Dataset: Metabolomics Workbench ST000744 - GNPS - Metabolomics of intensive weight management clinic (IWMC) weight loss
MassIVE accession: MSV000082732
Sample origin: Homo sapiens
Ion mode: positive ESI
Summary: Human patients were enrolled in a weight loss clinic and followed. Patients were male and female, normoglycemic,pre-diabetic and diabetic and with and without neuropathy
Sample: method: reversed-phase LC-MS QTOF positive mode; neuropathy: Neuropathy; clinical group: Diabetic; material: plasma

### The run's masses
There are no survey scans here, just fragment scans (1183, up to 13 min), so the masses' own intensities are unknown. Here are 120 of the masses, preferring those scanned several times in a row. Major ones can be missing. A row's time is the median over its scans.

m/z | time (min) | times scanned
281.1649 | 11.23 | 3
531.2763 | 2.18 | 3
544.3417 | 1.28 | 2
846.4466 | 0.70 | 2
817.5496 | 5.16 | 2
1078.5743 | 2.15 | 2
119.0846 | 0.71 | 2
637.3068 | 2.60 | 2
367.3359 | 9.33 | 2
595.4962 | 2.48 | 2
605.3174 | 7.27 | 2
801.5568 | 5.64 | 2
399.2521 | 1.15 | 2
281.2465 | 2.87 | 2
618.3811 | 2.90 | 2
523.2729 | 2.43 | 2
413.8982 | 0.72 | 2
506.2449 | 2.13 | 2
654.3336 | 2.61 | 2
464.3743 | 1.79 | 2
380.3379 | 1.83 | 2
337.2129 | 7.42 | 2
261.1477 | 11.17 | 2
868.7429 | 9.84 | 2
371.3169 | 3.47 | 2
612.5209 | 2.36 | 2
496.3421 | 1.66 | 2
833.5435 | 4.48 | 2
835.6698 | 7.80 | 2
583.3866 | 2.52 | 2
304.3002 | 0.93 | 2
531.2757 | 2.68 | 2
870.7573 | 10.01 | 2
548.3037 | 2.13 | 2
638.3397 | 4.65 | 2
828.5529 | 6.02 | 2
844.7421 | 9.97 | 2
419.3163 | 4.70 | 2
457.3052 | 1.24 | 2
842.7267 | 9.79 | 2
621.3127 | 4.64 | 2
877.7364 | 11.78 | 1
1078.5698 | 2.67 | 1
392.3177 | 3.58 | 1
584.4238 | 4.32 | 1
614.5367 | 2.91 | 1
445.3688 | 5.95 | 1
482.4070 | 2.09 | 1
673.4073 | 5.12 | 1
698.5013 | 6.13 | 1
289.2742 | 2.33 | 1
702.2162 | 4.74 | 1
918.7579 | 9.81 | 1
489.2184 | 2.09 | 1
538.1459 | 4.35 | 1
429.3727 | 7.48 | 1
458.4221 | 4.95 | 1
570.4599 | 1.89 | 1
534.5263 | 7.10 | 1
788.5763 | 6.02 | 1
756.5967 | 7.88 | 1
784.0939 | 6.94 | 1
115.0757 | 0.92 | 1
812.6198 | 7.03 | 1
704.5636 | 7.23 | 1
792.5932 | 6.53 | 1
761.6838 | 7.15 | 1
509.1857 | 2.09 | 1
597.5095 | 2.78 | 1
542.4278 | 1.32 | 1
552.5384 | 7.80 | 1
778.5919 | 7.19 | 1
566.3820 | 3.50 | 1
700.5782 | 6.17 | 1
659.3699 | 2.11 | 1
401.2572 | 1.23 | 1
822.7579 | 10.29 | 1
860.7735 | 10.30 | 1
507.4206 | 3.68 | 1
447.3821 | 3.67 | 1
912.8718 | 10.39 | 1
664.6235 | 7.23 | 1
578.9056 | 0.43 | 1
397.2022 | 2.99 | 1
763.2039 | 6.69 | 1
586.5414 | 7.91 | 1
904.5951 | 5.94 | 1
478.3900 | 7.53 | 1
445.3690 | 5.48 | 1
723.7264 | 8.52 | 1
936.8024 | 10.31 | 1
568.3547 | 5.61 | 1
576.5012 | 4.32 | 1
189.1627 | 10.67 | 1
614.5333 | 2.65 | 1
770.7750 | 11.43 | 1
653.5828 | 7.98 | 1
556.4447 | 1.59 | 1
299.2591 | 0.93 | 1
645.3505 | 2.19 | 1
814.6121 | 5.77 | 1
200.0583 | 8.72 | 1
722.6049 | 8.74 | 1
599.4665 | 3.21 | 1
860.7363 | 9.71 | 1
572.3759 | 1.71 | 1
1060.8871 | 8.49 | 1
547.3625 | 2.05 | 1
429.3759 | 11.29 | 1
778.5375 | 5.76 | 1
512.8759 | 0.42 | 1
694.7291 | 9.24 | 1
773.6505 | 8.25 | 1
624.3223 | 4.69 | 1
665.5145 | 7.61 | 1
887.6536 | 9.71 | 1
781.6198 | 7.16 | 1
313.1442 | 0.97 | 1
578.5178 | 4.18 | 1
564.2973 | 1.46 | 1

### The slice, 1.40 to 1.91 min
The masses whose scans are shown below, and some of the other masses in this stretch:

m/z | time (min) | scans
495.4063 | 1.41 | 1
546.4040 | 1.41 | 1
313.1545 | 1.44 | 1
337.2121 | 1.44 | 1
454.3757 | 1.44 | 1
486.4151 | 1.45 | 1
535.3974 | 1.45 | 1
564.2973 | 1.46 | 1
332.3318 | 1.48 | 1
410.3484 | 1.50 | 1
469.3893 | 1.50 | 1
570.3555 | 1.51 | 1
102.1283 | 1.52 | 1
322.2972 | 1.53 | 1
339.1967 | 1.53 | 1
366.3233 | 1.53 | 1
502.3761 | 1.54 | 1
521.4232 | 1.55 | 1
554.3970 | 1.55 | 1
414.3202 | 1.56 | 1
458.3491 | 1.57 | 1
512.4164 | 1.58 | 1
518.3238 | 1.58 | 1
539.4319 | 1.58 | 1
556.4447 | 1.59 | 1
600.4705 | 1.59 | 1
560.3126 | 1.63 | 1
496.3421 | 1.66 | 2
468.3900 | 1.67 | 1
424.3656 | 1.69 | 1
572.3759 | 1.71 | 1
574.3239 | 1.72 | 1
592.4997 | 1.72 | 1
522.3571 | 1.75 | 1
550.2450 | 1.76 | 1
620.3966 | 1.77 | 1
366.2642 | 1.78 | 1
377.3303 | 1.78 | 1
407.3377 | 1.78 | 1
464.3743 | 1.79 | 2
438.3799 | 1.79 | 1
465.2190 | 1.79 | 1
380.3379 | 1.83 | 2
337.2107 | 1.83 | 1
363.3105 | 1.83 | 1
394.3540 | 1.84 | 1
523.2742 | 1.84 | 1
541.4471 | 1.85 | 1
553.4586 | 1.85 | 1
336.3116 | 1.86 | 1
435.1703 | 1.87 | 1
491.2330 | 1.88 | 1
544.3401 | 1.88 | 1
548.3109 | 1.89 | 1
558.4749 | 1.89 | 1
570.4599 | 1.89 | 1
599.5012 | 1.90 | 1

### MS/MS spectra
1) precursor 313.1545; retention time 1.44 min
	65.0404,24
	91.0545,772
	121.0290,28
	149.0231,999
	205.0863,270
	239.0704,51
Tentative formulas, best first: C18H21N2O3+, score 0.41. By mass alone: 91.0545 C7H7+. Often a marker: 91.0545 (benzyl or tropylium); isomers are possible.

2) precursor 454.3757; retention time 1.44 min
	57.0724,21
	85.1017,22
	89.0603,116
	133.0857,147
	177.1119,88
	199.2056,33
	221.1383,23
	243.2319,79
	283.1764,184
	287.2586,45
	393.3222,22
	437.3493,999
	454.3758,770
Ion C23H52NO7+, likely [M+NH4]+ of C23H48O7; structure open. (p = 0.96). Likely class: Organooxygen compounds.
Ranked candidates for C23H48O7 [M+NH4]+:
- CCCCCCCCCCCOCCOCCOCCOCCOCCOCCO: 39%
- CCCCCCCCCC(C)OCCOCCOCCOCCOCCOCCO (in silico): 3%
- not listed: 58%
Annotated peaks:
- 454.3758: C23H52NO7+ (precursor)
- 437.3493: C23H49O7+ (loss of NH3)
- 283.1764: C12H27O7+
- 243.2319: C15H31O2+
- 177.1119: C8H17O4+
- 133.0857: C6H13O3+
- 89.0603: C4H9O2+

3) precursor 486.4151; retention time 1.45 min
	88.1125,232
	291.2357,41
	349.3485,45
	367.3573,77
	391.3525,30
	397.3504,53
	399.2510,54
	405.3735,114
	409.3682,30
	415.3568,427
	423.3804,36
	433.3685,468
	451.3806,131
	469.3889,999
Tentative formulas, best first: C28H56NO5+, score 0.86. If C28H56NO5+: assigned ions: 469.3889 C28H53O5+, 451.3806 C28H51O4+, 433.3685 C28H49O3+, 415.3568 C28H47O2+, 405.3735 C27H49O2+, 367.3573 C24H47O2+, 349.3485 C24H45O+.

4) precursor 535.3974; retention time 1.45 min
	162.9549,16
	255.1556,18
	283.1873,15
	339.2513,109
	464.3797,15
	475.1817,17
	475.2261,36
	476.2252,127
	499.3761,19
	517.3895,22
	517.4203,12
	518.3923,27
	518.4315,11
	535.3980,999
Tentative composition C30H56NaO6+. This ion alone may not settle the call.

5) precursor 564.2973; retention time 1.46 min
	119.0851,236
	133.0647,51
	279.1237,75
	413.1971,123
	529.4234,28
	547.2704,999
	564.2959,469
Tentative composition C33H42NO7+. (p = 0.57).
Annotated peaks:
- 564.2959: C33H42NO7+ (precursor)
- 547.2704: C33H39O7+ (loss of NH3)
- 413.1971: C24H29O6+
- 279.1237: C15H19O5+
- 133.0647: C9H9O+
- 119.0851: C9H11+

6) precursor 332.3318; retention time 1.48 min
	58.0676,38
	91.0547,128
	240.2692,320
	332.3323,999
Benzyl-dimethyl-tetradecylammonium, CCCCCCCCCCCCCC[N+](C)(C)Cc1ccccc1 or a close isomer (C23H42N, [M]+). (p = 0.97).
Annotated peaks:
- 332.3323: C23H42N+ (precursor)
- 240.2692: C16H34N+ (loss of C7H8)
- 91.0547: C7H7+

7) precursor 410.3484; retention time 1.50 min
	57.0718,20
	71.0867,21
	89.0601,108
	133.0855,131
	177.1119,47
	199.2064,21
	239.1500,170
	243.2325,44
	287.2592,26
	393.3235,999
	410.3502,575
Ion C21H48NO6+, likely [M+NH4]+ of C21H44O6; structure open.

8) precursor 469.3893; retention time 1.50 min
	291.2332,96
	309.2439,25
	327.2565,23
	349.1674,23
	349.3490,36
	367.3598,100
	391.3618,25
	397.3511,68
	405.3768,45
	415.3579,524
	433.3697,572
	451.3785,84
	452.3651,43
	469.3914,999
Tentative formulas, best first: C28H53O5+, score 0.78. The first would be C28H52O5 as [M+H]+. If C28H53O5+: fragment formulas: 451.3785 C28H51O4+, 433.3697 C28H49O3+, 415.3579 C28H47O2+, 309.2439 C19H33O3+. Mass differences fit H2O to 451.3785.

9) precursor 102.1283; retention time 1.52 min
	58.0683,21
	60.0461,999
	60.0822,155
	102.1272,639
Tentative composition C6H16N+.

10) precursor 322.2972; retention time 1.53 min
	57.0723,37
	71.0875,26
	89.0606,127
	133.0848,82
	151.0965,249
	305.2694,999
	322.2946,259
Tentatively 2-[2-(2-undecoxyethoxy)ethoxy]ethanol, CCCCCCCCCCCOCCOCCOCCO or a related isomer (C17H36O4, [M+NH4]+). (p = 0.65).
Annotated peaks:
- 322.2946: C17H40NO4+ (precursor)
- 305.2694: C17H37O4+ (loss of NH3)
- 151.0965: C6H15O4+

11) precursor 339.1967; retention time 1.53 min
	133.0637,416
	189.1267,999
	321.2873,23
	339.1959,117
Composition C22H27O3+; not identified further. (p = 0.99).
Annotated peaks:
- 339.1959: C22H27O3+ (precursor)
- 189.1267: C13H17O+
- 133.0637: C9H9O+

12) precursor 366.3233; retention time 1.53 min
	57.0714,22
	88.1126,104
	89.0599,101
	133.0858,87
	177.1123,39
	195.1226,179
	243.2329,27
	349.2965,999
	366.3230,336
Tentatively 2-[2-[2-(2-undecoxyethoxy)ethoxy]ethoxy]ethanol, CCCCCCCCCCCOCCOCCOCCOCCO or a related isomer (C19H40O5, [M+NH4]+). (p = 0.54).
Annotated peaks:
- 366.3230: C19H44NO5+ (precursor)
- 349.2965: C19H41O5+ (loss of NH3)
- 195.1226: C8H19O5+

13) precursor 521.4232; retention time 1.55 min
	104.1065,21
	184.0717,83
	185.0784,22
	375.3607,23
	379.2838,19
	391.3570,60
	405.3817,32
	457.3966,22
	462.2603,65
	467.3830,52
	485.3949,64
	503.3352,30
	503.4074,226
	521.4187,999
Mass differences fit H2O to 503.4074, C6H10O4 to 375.3607. By mass alone: 104.1065 C5H14NO+.

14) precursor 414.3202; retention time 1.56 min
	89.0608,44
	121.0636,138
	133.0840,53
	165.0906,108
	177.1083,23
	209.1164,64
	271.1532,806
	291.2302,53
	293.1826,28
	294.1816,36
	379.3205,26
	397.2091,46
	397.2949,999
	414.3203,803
Tentatively CCCCCCC(C)(C)c1ccc(OCCOCCOCCOCCO)cc1 or a related isomer (C23H40O5, [M+NH4]+). (p = 0.51).
Ranked candidates for C23H40O5 [M+NH4]+:
- CCCCCCC(C)(C)c1ccc(OCCOCCOCCOCCO)cc1: 41%
- nonoxynol 4, CCCCCCCCCc1ccc(OCCOCCOCCOCCO)cc1: 10%
- not listed: 49%
Annotated peaks:
- 414.3203: C23H44NO5+ (precursor)
- 397.2949: C23H41O5+ (loss of NH3)
- 271.1532: C14H23O5+
- 209.1164: C12H17O3+
- 165.0906: C10H13O2+
- 121.0636: C8H9O+

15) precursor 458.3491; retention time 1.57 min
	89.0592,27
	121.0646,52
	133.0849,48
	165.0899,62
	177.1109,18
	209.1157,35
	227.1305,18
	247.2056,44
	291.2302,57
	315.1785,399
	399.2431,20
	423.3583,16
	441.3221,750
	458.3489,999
Ion C25H48NO6+, likely [M+NH4]+ of C25H44O6; structure open. (p = 0.99). Likely class: Benzene and substituted derivatives.
Ranked candidates for C25H44O6 [M+NH4]+:
- CCCCCCC(C)(C)c1ccc(OCCOCCOCCOCCOCCO)cc1: 50%
- CCCCCCCCCc1ccc(OCCOCCOCCOCCOCCO)cc1: 6%
- CCC(C)CCC(CC)c1ccc(OCCOCCOCCOCCOCCO)cc1: 4%
- CCCCCC(C)(CC)c1ccc(OCCOCCOCCOCCOCCO)cc1: 4%
- not listed: 36%
Annotated peaks:
- 458.3489: C25H48NO6+ (precursor)
- 441.3221: C25H45O6+ (loss of NH3)
- 315.1785: C16H27O6+
- 247.2056: C17H27O+
- 209.1157: C12H17O3+
- 165.0899: C10H13O2+
- 121.0646: C8H9O+

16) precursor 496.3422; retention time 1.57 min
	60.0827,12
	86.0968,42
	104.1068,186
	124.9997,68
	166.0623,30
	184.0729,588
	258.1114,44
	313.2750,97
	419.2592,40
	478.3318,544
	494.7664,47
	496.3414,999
[M+H]+ of LPC 16:0, C24H50NO7P (rule-based lipid annotation).
Annotated peaks:
- 496.3414: C24H51NO7P+ (precursor)
- 478.3318: C24H49NO6P+ (loss of H2O)
- 313.2750: C19H37O3+
- 184.0729: C5H15NO4P+
- 166.0623: C5H13NO3P+
- 124.9997: C2H6O4P+
- 104.1068: C5H14NO+
- 86.0968: C5H12N+

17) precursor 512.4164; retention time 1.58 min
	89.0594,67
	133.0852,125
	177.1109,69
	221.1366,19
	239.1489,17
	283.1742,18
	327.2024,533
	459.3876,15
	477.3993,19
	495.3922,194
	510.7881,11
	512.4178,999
Ion C26H58NO8+, likely [M+NH4]+ of C26H54O8; structure open. (p = 0.97).
Ranked candidates for C26H54O8 [M+NH4]+:
- Dodecylheptaglycol, CCCCCCCCCCCCOCCOCCOCCOCCOCCOCCOCCO: 18%
- CCCCCCCCCCC(C)OCCOCCOCCOCCOCCOCCOCCO (in silico): 7%
- CCCCCCCC(CCCC)OCCOCCOCCOCCOCCOCCOCCO: 6%
- not listed: 69%
Annotated peaks:
- 512.4178: C26H58NO8+ (precursor)
- 327.2024: C14H31O8+
- 177.1109: C8H17O4+
- 133.0852: C6H13O3+
- 89.0594: C4H9O2+

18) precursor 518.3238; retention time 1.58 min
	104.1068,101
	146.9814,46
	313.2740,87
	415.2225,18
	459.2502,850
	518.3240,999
Comes out with scan 16, and together they fit one molecule, C24H50NO7P, as [M+H]+ there and [M+Na]+ here. Lipid LPC 16:0 (C24H50NO7P, [M+Na]+), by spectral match. Branching and the place of the chain on the backbone are not determined.
Annotated peaks:
- 518.3240: C24H50NNaO7P+ (precursor)
- 459.2502: C21H41NaO7P+ (loss of C3H9N)
- 313.2740: C19H37O3+
- 146.9814: C2H5NaO4P+
- 104.1068: C5H14NO+

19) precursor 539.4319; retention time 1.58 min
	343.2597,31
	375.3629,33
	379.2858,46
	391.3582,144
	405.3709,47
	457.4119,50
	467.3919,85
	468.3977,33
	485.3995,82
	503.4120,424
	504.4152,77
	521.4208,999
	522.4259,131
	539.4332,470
Ion C32H59O6+, likely [M+H]+ of C32H58O6; structure open. (p = 0.72).
Ranked candidates for C32H58O6 [M+H]+:
- 13,20-dioxodotriacontanedioic acid, O=C(O)CCCCCCCCCCCC(=O)CCCCCCC(=O)CCCCCCCCCCCC(=O)O: 11%
- not listed: 89%
Annotated peaks:
- 539.4332: C32H59O6+ (precursor)
- 521.4208: C32H57O5+ (loss of H2O)
- 503.4120: C32H55O4+ (loss of 2 H2O)
- 485.3995: C32H53O3+ (loss of 3 H2O)
- 405.3709: C27H49O2+
- 391.3582: C26H47O2+
- 379.2858: C23H39O4+

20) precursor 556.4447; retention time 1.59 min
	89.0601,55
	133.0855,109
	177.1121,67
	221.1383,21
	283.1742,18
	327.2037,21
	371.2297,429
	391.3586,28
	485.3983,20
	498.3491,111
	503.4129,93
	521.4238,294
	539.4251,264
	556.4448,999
Tentative composition C28H62NO9+. This spectrum alone may not be enough to confirm it.

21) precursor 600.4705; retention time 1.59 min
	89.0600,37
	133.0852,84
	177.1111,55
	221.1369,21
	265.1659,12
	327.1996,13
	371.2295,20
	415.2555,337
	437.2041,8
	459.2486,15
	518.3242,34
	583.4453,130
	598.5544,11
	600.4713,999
Tentatively Polidocanol, CCCCCCCCCCCCOCCOCCOCCOCCOCCOCCOCCOCCOCCO or a related isomer (C30H62O10, [M+NH4]+). (p = 0.65).
Annotated peaks:
- 600.4713: C30H66NO10+ (precursor)
- 415.2555: C18H39O10+
- 371.2295: C16H35O9+
- 221.1369: C10H21O5+
- 177.1111: C8H17O4+
- 133.0852: C6H13O3+
- 89.0600: C4H9O2+

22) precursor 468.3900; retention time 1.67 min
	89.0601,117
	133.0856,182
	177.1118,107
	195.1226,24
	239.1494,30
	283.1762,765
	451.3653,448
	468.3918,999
Ion C24H54NO7+, likely [M+NH4]+ of C24H50O7; structure open. (p = 0.98).
Ranked candidates for C24H50O7 [M+NH4]+:
- Hexaethylene glycol monododecyl ether, CCCCCCCCCCCCOCCOCCOCCOCCOCCOCCO: 45%
- CCCCCCCCCCC(C)OCCOCCOCCOCCOCCOCCO (in silico): 4%
- CCCCCCCC(CCCC)OCCOCCOCCOCCOCCOCCO: 3%
- not listed: 48%
Annotated peaks:
- 468.3918: C24H54NO7+ (precursor)
- 451.3653: C24H51O7+ (loss of NH3)
- 283.1762: C12H27O7+

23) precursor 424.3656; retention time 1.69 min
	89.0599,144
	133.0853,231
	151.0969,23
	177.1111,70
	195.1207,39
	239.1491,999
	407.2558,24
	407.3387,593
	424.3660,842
Likely Laureth-5, CCCCCCCCCCCCOCCOCCOCCOCCOCCO or a close isomer (C22H46O6, [M+NH4]+). (p = 0.78).
Annotated peaks:
- 424.3660: C22H50NO6+ (precursor)
- 407.3387: C22H47O6+ (loss of NH3)
- 239.1491: C10H23O6+

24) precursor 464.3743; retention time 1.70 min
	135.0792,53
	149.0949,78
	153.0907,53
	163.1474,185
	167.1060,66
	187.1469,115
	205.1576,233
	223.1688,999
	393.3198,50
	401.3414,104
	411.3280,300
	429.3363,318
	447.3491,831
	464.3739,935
Tentative composition C28H50NO4+. (p = 0.81).
Annotated peaks:
- 464.3739: C28H50NO4+ (precursor)
- 447.3491: C28H47O4+ (loss of NH3)
- 429.3363: C28H45O3+ (loss of H2O + NH3)
- 411.3280: C28H43O2+ (loss of 2 H2O + NH3)
- 401.3414: C27H45O2+ (loss of CH5NO2)
- 223.1688: C14H23O2+
- 205.1576: C14H21O+
- 187.1469: C14H19+
- 167.1060: C10H15O2+
- 163.1474: C12H19+
- 153.0907: C9H13O2+
- 149.0949: C10H13O+
- 135.0792: C9H11O+

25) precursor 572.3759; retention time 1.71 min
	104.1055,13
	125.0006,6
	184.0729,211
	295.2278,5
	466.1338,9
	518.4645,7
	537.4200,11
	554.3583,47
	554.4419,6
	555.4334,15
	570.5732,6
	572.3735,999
Fragments are those of a lysophosphatidylcholine. Mass fits LPC 22:4, C30H54NO7P, as [M+H]+.
Annotated peaks:
- 572.3735: C30H55NO7P+ (precursor)
- 554.3583: C30H53NO6P+ (loss of H2O)
- 184.0729: C5H15NO4P+

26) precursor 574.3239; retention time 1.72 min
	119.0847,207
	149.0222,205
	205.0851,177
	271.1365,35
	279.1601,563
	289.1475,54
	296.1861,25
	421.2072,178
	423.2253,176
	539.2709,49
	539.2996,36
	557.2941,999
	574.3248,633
Tentative formulas, best first: C28H48NO11+, score 0.54. The first would be C28H44O11 as [M+NH4]+. If C28H48NO11+: peaks explained: 557.2941 C28H45O11+, 421.2072 C19H33O10+, 279.1601 C16H23O4+, 205.0851 C12H13O3+, 149.0222 C8H5O3+, 119.0847 C9H11+. Mass differences fit NH3 to 557.2941.

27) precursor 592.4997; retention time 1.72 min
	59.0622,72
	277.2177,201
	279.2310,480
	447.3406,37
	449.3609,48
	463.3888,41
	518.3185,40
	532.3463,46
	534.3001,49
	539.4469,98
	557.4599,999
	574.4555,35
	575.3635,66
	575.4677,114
Mass differences fit NH3 to 575.4677, H2O + NH3 to 557.4599.

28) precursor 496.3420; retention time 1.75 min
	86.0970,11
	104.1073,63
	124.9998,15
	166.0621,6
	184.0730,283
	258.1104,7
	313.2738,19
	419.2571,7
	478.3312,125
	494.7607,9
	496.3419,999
Level 3: LPC 16:0 | C24H50NO7P | [M+H]+. The spectrum gives chain length, not branching or attachment site.
Annotated peaks:
- 496.3419: C24H51NO7P+ (precursor)
- 478.3312: C24H49NO6P+ (loss of H2O)
- 313.2738: C19H37O3+
- 184.0730: C5H15NO4P+
- 124.9998: C2H6O4P+
- 104.1073: C5H14NO+

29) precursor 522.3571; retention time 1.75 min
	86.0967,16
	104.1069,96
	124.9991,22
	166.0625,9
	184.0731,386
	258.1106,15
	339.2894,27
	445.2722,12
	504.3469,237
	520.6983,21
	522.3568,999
LPC 18:1, C26H52NO7P, [M+H]+; lysophosphatidylcholine by its class-specific fragments.
Annotated peaks:
- 522.3568: C26H53NO7P+ (precursor)
- 504.3469: C26H51NO6P+ (loss of H2O)
- 339.2894: C21H39O3+
- 184.0731: C5H15NO4P+
- 124.9991: C2H6O4P+
- 104.1069: C5H14NO+
- 86.0967: C5H12N+

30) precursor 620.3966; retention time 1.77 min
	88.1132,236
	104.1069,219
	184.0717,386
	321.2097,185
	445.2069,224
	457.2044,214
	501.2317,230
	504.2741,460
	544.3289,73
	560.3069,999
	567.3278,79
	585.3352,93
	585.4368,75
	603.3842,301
Tentative composition C31H59NO9P+. (p = 0.89).
Annotated peaks:
- 603.3842: C31H58NO8P+•
- 560.3069: C28H49O9P+•
- 504.2741: C24H43NO8P+
- 321.2097: C22H27NO+•
- 184.0717: C5H15NO4P+
- 104.1069: C5H14NO+

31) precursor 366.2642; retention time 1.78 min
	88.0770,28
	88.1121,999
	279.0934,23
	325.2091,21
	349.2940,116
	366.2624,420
Tentative formulas, best first: C21H36NO4+, score 0.29. By mass alone: 88.1121 C5H14N+.

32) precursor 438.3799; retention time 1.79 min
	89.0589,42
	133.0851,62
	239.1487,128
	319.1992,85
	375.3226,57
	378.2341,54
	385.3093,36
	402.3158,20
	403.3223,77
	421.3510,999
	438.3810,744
Ion C23H52NO6+, likely [M+NH4]+ of C23H48O6; structure open. (p = 0.95).
Ranked candidates for C23H48O6 [M+NH4]+:
- 2-[2-[2-[2-(2-tridecoxyethoxy)ethoxy]ethoxy]ethoxy]ethanol, CCCCCCCCCCCCCOCCOCCOCCOCCOCCO: 36%
- not listed: 64%
Annotated peaks:
- 438.3810: C23H52NO6+ (precursor)
- 421.3510: C23H49O6+ (loss of NH3)
- 239.1487: C10H23O6+

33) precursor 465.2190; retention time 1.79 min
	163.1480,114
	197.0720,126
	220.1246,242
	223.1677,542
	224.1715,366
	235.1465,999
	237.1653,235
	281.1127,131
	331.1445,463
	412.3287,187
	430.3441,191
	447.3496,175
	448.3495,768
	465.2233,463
By mass alone: 163.1480 C12H19+.

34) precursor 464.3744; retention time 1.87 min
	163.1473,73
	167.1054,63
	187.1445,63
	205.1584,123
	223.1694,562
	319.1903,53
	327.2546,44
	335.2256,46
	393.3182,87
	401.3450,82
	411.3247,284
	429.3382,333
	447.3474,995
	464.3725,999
Tentative composition C28H50NO4+. (p = 0.81).
Annotated peaks:
- 464.3725: C28H50NO4+ (precursor)
- 447.3474: C28H47O4+ (loss of NH3)
- 429.3382: C28H45O3+ (loss of H2O + NH3)
- 411.3247: C28H43O2+ (loss of 2 H2O + NH3)
- 327.2546: C19H35O4+
- 223.1694: C14H23O2+
- 205.1584: C14H21O+
- 167.1054: C10H15O2+
- 163.1473: C12H19+

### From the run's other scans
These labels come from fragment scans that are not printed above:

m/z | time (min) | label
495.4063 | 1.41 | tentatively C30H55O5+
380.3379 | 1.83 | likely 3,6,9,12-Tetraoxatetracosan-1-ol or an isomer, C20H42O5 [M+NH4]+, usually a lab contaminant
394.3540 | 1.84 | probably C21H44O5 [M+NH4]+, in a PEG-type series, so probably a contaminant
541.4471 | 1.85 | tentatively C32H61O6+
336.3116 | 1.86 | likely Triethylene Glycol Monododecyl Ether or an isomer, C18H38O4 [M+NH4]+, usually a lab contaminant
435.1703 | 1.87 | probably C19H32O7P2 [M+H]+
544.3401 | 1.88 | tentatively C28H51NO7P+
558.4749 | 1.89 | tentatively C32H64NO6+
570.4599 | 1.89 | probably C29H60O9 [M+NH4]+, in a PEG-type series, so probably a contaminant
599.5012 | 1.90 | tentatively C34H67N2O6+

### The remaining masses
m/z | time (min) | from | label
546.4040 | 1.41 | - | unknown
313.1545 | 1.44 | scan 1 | unknown
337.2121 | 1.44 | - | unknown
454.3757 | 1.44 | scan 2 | probably C23H48O7 [M+NH4]+, in a PEG-type series, so probably a contaminant
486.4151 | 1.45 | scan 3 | unknown
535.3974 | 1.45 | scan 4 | tentatively C30H56NaO6+
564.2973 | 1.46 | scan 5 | tentatively C33H42NO7+
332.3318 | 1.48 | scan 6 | Benzyl-dimethyl-tetradecylammonium or an isomer, C23H42N [M]+, usually a lab contaminant
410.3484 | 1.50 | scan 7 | probably C21H44O6 [M+NH4]+, in a PEG-type series, so probably a contaminant
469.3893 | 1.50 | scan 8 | unknown
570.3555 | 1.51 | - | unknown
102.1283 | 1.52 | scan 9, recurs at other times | tentatively C6H16N+ (perhaps background, or a peak's tail)
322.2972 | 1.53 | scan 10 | tentatively 2-[2-(2-undecoxyethoxy)ethoxy]ethanol or an isomer, C17H36O4 [M+NH4]+, usually a lab contaminant
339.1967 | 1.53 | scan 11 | C22H27O3+
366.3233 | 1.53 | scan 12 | tentatively 2-[2-[2-(2-undecoxyethoxy)ethoxy]ethoxy]ethanol or an isomer, C19H40O5 [M+NH4]+, usually a lab contaminant
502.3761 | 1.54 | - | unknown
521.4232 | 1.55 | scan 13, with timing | probably [M+H-H2O]+ of the molecule that gives 539.4319 (C32H58O6)
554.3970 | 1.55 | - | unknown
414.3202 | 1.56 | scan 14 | tentatively CCCCCCC(C)(C)c1ccc(OCCOCCOCCOCCO)cc1 or an isomer, C23H40O5 [M+NH4]+, usually a lab contaminant
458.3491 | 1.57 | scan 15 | probably C25H44O6 [M+NH4]+
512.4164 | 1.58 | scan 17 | probably C26H54O8 [M+NH4]+, in a PEG-type series, so probably a contaminant
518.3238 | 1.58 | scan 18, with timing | probably [M+Na]+ of the molecule that gives 496.3421 (LPC 16:0)
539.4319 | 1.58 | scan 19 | probably C32H58O6 [M+H]+
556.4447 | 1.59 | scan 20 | tentatively C28H62NO9+, in a PEG-type series, so probably a contaminant
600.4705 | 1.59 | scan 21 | tentatively Polidocanol or an isomer, C30H62O10 [M+NH4]+, usually a lab contaminant
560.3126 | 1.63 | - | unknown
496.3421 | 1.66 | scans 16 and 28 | LPC 16:0, C24H50NO7P [M+H]+
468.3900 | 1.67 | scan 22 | probably C24H50O7 [M+NH4]+, in a PEG-type series, so probably a contaminant
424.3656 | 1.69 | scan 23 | likely Laureth-5 or an isomer, C22H46O6 [M+NH4]+, usually a lab contaminant
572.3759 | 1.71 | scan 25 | LPC 22:4, C30H54NO7P [M+H]+
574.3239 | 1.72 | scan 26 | unknown
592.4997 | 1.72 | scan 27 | unknown
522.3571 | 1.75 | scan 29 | LPC 18:1, C26H52NO7P [M+H]+
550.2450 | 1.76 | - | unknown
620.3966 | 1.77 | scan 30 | tentatively C31H59NO9P+
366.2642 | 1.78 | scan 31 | unknown
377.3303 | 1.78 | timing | probably [M+H]+ of the molecule that gives 394.3540 (C21H44O5), in a PEG-type series, so probably a contaminant
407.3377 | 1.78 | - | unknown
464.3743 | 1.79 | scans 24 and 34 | tentatively C28H50NO4+
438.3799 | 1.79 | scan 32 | probably C23H48O6 [M+NH4]+, in a PEG-type series, so probably a contaminant
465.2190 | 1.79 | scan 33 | unknown
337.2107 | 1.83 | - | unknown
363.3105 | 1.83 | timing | probably [M+H]+ of the molecule that gives 380.3379 (likely 3,6,9,12-Tetraoxatetracosan-1-ol or an isomer), usually a lab contaminant
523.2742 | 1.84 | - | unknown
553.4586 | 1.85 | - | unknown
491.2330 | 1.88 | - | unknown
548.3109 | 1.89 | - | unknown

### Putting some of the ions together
- At 1.58 min, 2 masses probably come from one molecule, C32H58O6: 539.4319 [M+H]+ and 521.4232 [M+H-H2O]+.
- At 1.66 min, 2 masses probably come from one molecule, LPC 16:0 (C24H50NO7P): 496.3421 [M+H]+ and 518.3238 [M+Na]+.
- At 1.83 min, 2 masses probably come from one molecule, likely 3,6,9,12-Tetraoxatetracosan-1-ol or an isomer (C20H42O5), usually a lab contaminant: 380.3379 [M+NH4]+ and 363.3105 [M+H]+.
- At 1.84 min, 2 masses probably come from one molecule, C21H44O5, in a PEG-type series, so probably a contaminant: 394.3540 [M+NH4]+ and 377.3303 [M+H]+.